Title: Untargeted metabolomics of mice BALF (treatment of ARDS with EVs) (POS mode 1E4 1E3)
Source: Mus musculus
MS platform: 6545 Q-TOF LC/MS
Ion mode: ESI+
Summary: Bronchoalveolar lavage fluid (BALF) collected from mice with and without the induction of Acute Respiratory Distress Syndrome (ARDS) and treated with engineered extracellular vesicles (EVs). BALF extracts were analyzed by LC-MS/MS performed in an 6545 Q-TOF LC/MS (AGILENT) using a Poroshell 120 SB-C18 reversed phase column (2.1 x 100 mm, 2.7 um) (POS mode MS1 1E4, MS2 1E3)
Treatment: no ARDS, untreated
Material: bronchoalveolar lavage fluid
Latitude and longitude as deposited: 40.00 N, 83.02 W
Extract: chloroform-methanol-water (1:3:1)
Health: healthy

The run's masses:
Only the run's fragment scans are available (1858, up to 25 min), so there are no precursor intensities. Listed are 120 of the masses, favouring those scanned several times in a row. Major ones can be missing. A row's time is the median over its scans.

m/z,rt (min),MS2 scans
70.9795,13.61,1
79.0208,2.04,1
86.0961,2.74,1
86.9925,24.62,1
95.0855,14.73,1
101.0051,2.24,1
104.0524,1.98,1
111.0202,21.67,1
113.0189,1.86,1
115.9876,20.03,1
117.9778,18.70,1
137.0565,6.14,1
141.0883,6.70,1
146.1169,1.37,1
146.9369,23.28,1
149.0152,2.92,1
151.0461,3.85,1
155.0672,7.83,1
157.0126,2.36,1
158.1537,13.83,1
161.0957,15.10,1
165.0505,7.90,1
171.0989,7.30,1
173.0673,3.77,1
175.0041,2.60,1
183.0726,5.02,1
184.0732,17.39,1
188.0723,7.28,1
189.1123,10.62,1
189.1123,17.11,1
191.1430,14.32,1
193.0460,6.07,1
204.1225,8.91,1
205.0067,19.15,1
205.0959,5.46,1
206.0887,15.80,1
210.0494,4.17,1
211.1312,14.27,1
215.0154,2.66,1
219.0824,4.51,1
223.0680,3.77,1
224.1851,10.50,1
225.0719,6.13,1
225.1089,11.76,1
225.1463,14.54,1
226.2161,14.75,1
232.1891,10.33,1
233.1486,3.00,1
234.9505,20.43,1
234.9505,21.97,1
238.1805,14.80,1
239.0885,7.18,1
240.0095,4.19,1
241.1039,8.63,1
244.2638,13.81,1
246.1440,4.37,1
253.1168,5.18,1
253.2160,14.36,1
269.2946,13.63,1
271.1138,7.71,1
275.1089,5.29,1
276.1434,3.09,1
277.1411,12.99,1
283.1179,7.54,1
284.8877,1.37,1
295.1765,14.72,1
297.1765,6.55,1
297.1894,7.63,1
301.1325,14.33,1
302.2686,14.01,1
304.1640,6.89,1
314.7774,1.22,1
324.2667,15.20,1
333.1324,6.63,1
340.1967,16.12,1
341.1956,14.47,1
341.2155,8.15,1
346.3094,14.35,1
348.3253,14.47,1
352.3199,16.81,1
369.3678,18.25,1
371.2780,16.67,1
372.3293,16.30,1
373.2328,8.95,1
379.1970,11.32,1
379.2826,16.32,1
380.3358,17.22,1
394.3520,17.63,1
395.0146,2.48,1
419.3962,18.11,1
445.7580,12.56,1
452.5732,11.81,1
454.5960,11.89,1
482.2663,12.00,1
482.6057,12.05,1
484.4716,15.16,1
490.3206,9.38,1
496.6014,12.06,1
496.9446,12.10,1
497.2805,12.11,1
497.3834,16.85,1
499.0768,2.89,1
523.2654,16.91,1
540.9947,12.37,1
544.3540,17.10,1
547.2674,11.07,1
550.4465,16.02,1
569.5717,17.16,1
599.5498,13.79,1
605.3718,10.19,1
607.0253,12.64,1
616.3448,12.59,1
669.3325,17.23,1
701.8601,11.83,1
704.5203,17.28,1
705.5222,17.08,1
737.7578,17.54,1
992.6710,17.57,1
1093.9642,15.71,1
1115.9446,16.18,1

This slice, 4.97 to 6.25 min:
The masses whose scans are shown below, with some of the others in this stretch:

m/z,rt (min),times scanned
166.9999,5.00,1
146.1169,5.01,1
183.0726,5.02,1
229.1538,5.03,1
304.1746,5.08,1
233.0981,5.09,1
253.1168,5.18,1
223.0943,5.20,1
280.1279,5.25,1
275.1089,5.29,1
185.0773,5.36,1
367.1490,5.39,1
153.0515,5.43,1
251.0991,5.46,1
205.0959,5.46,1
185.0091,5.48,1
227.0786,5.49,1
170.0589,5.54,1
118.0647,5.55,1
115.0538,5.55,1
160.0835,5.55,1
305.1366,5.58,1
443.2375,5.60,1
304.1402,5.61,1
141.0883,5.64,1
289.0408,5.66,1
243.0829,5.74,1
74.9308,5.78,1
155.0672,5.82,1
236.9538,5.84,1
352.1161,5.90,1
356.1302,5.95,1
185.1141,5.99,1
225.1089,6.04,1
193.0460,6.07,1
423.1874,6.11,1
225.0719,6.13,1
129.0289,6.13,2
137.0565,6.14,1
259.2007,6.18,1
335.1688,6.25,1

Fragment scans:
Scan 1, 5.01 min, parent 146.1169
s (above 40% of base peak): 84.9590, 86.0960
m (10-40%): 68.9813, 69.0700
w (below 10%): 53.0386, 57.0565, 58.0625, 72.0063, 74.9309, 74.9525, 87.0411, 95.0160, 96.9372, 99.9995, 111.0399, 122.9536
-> Composition C7H16NO2+; not identified further. Class: Carboxylic acids and derivatives.
Fragment ions:
53.0386 C4H5+
69.0700 C5H9+ loss of C2H7NO2
86.0960 C5H12N+ loss of C2H4O2

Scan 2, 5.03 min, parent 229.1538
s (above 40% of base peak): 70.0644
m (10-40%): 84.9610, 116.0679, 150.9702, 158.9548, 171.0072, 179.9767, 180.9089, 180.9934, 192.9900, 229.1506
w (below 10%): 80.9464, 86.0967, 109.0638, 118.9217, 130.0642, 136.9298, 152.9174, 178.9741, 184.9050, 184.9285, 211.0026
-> C11H21N2O3+; most likely C11H20N2O3 as [M+H]+. No structure assigned. Much of the strong signal is not assigned to this ion.

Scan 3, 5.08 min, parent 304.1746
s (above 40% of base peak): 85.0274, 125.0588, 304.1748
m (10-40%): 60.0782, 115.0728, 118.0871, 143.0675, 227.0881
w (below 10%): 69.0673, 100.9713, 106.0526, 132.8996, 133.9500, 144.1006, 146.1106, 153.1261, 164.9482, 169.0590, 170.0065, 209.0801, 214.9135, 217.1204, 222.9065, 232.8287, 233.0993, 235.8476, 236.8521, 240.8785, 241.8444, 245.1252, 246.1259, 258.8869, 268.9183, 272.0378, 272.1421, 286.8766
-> Level 3: CAR 7:1;O2 | C14H25NO6 | [M+H]+.
Fragment ions:
85.0274 C4H5O2+
125.0588 C7H9O2+
144.1006 C7H14NO2+
153.1261 C10H17O+
209.0801 C11H13O4+
233.0993 C10H17O6+ loss of C4H9N
304.1748 precursor

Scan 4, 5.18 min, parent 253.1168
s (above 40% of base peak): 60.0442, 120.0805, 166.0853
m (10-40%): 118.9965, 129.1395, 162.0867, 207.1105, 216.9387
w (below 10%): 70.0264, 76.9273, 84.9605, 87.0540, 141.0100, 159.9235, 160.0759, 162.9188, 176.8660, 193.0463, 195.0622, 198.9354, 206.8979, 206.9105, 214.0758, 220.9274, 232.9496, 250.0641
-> Ion formula probably C12H17N2O4+. This spectrum alone may not be enough to confirm it.
Ranked candidates for C12H16N2O4 [M+H]+:
H-Phe-Ser-OH, NC(Cc1ccccc1)C(=O)NC(CO)C(=O)O: 0.32
not listed: 0.68
Fragment ions:
60.0442 C2H6NO+
120.0805 C8H10N+
166.0853 C9H12NO2+ loss of C3H5NO2
207.1105 C11H15N2O2+ loss of CH2O2

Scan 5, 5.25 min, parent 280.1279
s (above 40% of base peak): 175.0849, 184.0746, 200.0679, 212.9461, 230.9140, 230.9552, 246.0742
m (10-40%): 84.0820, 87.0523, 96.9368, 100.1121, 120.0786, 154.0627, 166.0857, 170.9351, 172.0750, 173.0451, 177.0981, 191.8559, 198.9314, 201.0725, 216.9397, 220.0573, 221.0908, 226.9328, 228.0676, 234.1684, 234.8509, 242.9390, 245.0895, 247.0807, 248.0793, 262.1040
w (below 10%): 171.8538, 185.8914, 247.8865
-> Mass differences fit H2O + NH3 to 245.0895. Formula: undetermined. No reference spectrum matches.

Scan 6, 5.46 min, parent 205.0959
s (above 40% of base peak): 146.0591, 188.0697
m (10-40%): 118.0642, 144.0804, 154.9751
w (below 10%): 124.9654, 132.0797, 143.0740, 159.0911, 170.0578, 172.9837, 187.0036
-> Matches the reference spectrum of Tryptophan. Formula C11H12N2O2, ion [M+H]+, structure NC(Cc1c[nH]c2ccccc12)C(=O)O. Ambiguous: O=C(O)CNCc1c[nH]c2ccccc12 fits too. Belongs to Indoles and derivatives.
Fragment ions:
118.0642 C8H8N+ loss of C3H5NO2
132.0797 C9H10N+ loss of C2H3NO2
144.0804 C10H10N+ loss of CH3NO2
146.0591 C9H8NO+ loss of C2H5NO
159.0911 C10H11N2+ loss of CH2O2
188.0697 C11H10NO2+ loss of NH3

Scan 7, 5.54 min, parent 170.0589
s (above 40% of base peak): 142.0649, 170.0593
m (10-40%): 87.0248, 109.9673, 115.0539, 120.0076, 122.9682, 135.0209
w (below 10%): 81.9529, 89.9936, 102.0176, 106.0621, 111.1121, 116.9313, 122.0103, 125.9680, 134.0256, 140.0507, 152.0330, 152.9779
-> Ion formula probably C11H8NO+.
Fragment ions:
115.0539 C9H7+ loss of C2HNO
142.0649 C10H8N+ loss of CO
170.0593 precursor

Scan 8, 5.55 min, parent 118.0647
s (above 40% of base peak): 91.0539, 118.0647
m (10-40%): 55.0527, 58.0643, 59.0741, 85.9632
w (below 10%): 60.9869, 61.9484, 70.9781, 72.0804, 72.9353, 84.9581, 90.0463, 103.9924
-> Composition C8H8N+; not identified further.

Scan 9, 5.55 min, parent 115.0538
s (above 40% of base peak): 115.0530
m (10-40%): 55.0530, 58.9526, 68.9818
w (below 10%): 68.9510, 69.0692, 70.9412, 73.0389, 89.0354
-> Composition C9H7+; not identified further. This ion alone may not settle the call.

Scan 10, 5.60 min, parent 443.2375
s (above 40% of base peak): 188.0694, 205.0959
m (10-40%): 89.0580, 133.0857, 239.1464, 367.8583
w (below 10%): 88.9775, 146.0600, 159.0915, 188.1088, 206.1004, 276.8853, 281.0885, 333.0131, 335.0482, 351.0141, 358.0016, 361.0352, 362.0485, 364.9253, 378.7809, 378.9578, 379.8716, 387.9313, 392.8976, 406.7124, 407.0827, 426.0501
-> Tentative formulas, best first: C21H35N2O8+ 0.17. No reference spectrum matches.

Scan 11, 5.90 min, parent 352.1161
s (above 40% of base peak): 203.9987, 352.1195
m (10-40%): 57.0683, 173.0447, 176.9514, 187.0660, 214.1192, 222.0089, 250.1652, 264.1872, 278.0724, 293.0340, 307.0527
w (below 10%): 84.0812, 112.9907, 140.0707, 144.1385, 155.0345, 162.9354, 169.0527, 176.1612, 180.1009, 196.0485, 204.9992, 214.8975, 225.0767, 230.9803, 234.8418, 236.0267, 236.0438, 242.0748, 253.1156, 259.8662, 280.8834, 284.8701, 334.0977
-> Formula: undetermined. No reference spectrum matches.

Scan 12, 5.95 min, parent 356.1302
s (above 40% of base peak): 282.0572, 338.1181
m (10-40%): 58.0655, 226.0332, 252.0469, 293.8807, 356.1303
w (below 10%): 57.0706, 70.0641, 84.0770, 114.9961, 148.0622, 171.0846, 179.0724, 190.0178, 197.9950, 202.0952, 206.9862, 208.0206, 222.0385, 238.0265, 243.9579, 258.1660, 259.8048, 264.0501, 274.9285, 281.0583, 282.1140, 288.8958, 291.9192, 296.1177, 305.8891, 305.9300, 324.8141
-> Mass differences fit H2O to 338.1181. Formula: undetermined. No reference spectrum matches.

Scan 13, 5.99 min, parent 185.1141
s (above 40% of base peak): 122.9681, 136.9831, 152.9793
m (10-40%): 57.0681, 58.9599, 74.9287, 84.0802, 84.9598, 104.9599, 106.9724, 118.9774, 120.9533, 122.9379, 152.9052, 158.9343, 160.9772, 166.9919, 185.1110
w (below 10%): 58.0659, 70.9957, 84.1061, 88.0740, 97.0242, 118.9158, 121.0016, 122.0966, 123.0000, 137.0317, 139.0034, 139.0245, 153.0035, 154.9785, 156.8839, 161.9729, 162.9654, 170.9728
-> Formula: undetermined. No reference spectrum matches.

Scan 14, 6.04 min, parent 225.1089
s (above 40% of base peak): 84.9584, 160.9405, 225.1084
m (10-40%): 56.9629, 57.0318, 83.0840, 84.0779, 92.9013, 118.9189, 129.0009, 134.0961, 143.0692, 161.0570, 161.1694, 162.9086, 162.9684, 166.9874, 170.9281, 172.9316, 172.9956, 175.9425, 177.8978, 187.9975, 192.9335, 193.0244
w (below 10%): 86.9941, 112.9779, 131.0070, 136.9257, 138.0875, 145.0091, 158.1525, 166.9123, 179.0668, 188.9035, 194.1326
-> Formula: undetermined. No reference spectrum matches.

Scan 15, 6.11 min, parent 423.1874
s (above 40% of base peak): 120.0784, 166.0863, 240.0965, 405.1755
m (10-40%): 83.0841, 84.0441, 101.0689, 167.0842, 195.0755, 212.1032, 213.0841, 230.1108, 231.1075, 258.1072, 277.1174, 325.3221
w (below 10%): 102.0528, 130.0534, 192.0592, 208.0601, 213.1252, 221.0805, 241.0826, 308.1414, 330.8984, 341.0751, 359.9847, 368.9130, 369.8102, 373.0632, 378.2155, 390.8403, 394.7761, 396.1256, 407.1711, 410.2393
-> Mass differences fit H2O to 405.1755. Tentative formulas, best first: C22H28N2NaO5+ 0.25. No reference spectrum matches.

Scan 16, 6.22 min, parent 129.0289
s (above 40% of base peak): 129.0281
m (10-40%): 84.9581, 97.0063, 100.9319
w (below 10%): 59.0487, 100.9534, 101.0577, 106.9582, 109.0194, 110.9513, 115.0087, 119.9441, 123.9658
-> Likely inorganic or metal-containing ion.

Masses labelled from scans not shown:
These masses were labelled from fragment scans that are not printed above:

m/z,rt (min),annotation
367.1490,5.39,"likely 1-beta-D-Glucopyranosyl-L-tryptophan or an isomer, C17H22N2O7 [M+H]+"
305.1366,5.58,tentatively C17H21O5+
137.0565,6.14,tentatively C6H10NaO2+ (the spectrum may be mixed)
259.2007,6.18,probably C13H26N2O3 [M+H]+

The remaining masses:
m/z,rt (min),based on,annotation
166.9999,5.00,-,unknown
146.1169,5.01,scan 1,C7H16NO2+
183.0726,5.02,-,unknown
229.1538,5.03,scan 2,probably C11H20N2O3 [M+H]+ (the spectrum may be mixed)
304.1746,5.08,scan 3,"CAR 7:1;O2, C14H25NO6 [M+H]+"
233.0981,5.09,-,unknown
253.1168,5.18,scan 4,tentatively C12H17N2O4+
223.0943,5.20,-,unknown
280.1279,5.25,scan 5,unknown
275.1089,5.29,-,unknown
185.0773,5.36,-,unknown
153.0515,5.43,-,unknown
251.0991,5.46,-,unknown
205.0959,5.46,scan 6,"putatively Tryptophan or an isomer, C11H12N2O2 [M+H]+"
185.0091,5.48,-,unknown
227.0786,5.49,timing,probably [M+Na]+ of the molecule that gives 205.0959 (putatively Tryptophan or an isomer)
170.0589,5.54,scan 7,tentatively C11H8NO+
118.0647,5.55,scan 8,probably C8H8N+
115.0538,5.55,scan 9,probably C9H7+
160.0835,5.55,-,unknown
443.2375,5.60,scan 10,unknown
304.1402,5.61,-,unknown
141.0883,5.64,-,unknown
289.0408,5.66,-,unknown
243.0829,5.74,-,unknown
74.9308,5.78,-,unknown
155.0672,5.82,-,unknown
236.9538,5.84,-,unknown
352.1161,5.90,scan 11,unknown
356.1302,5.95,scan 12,unknown
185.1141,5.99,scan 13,unknown
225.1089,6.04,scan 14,unknown
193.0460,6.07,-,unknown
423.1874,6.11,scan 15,unknown
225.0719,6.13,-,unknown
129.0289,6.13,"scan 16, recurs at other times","probably an inorganic or metal-containing ion (perhaps background, or a peak's tail)"
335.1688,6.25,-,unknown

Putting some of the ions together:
- At 5.46 min, 2 masses probably come from one molecule, putatively Tryptophan or an isomer (C11H12N2O2): 205.0959 [M+H]+ and 227.0786 [M+Na]+.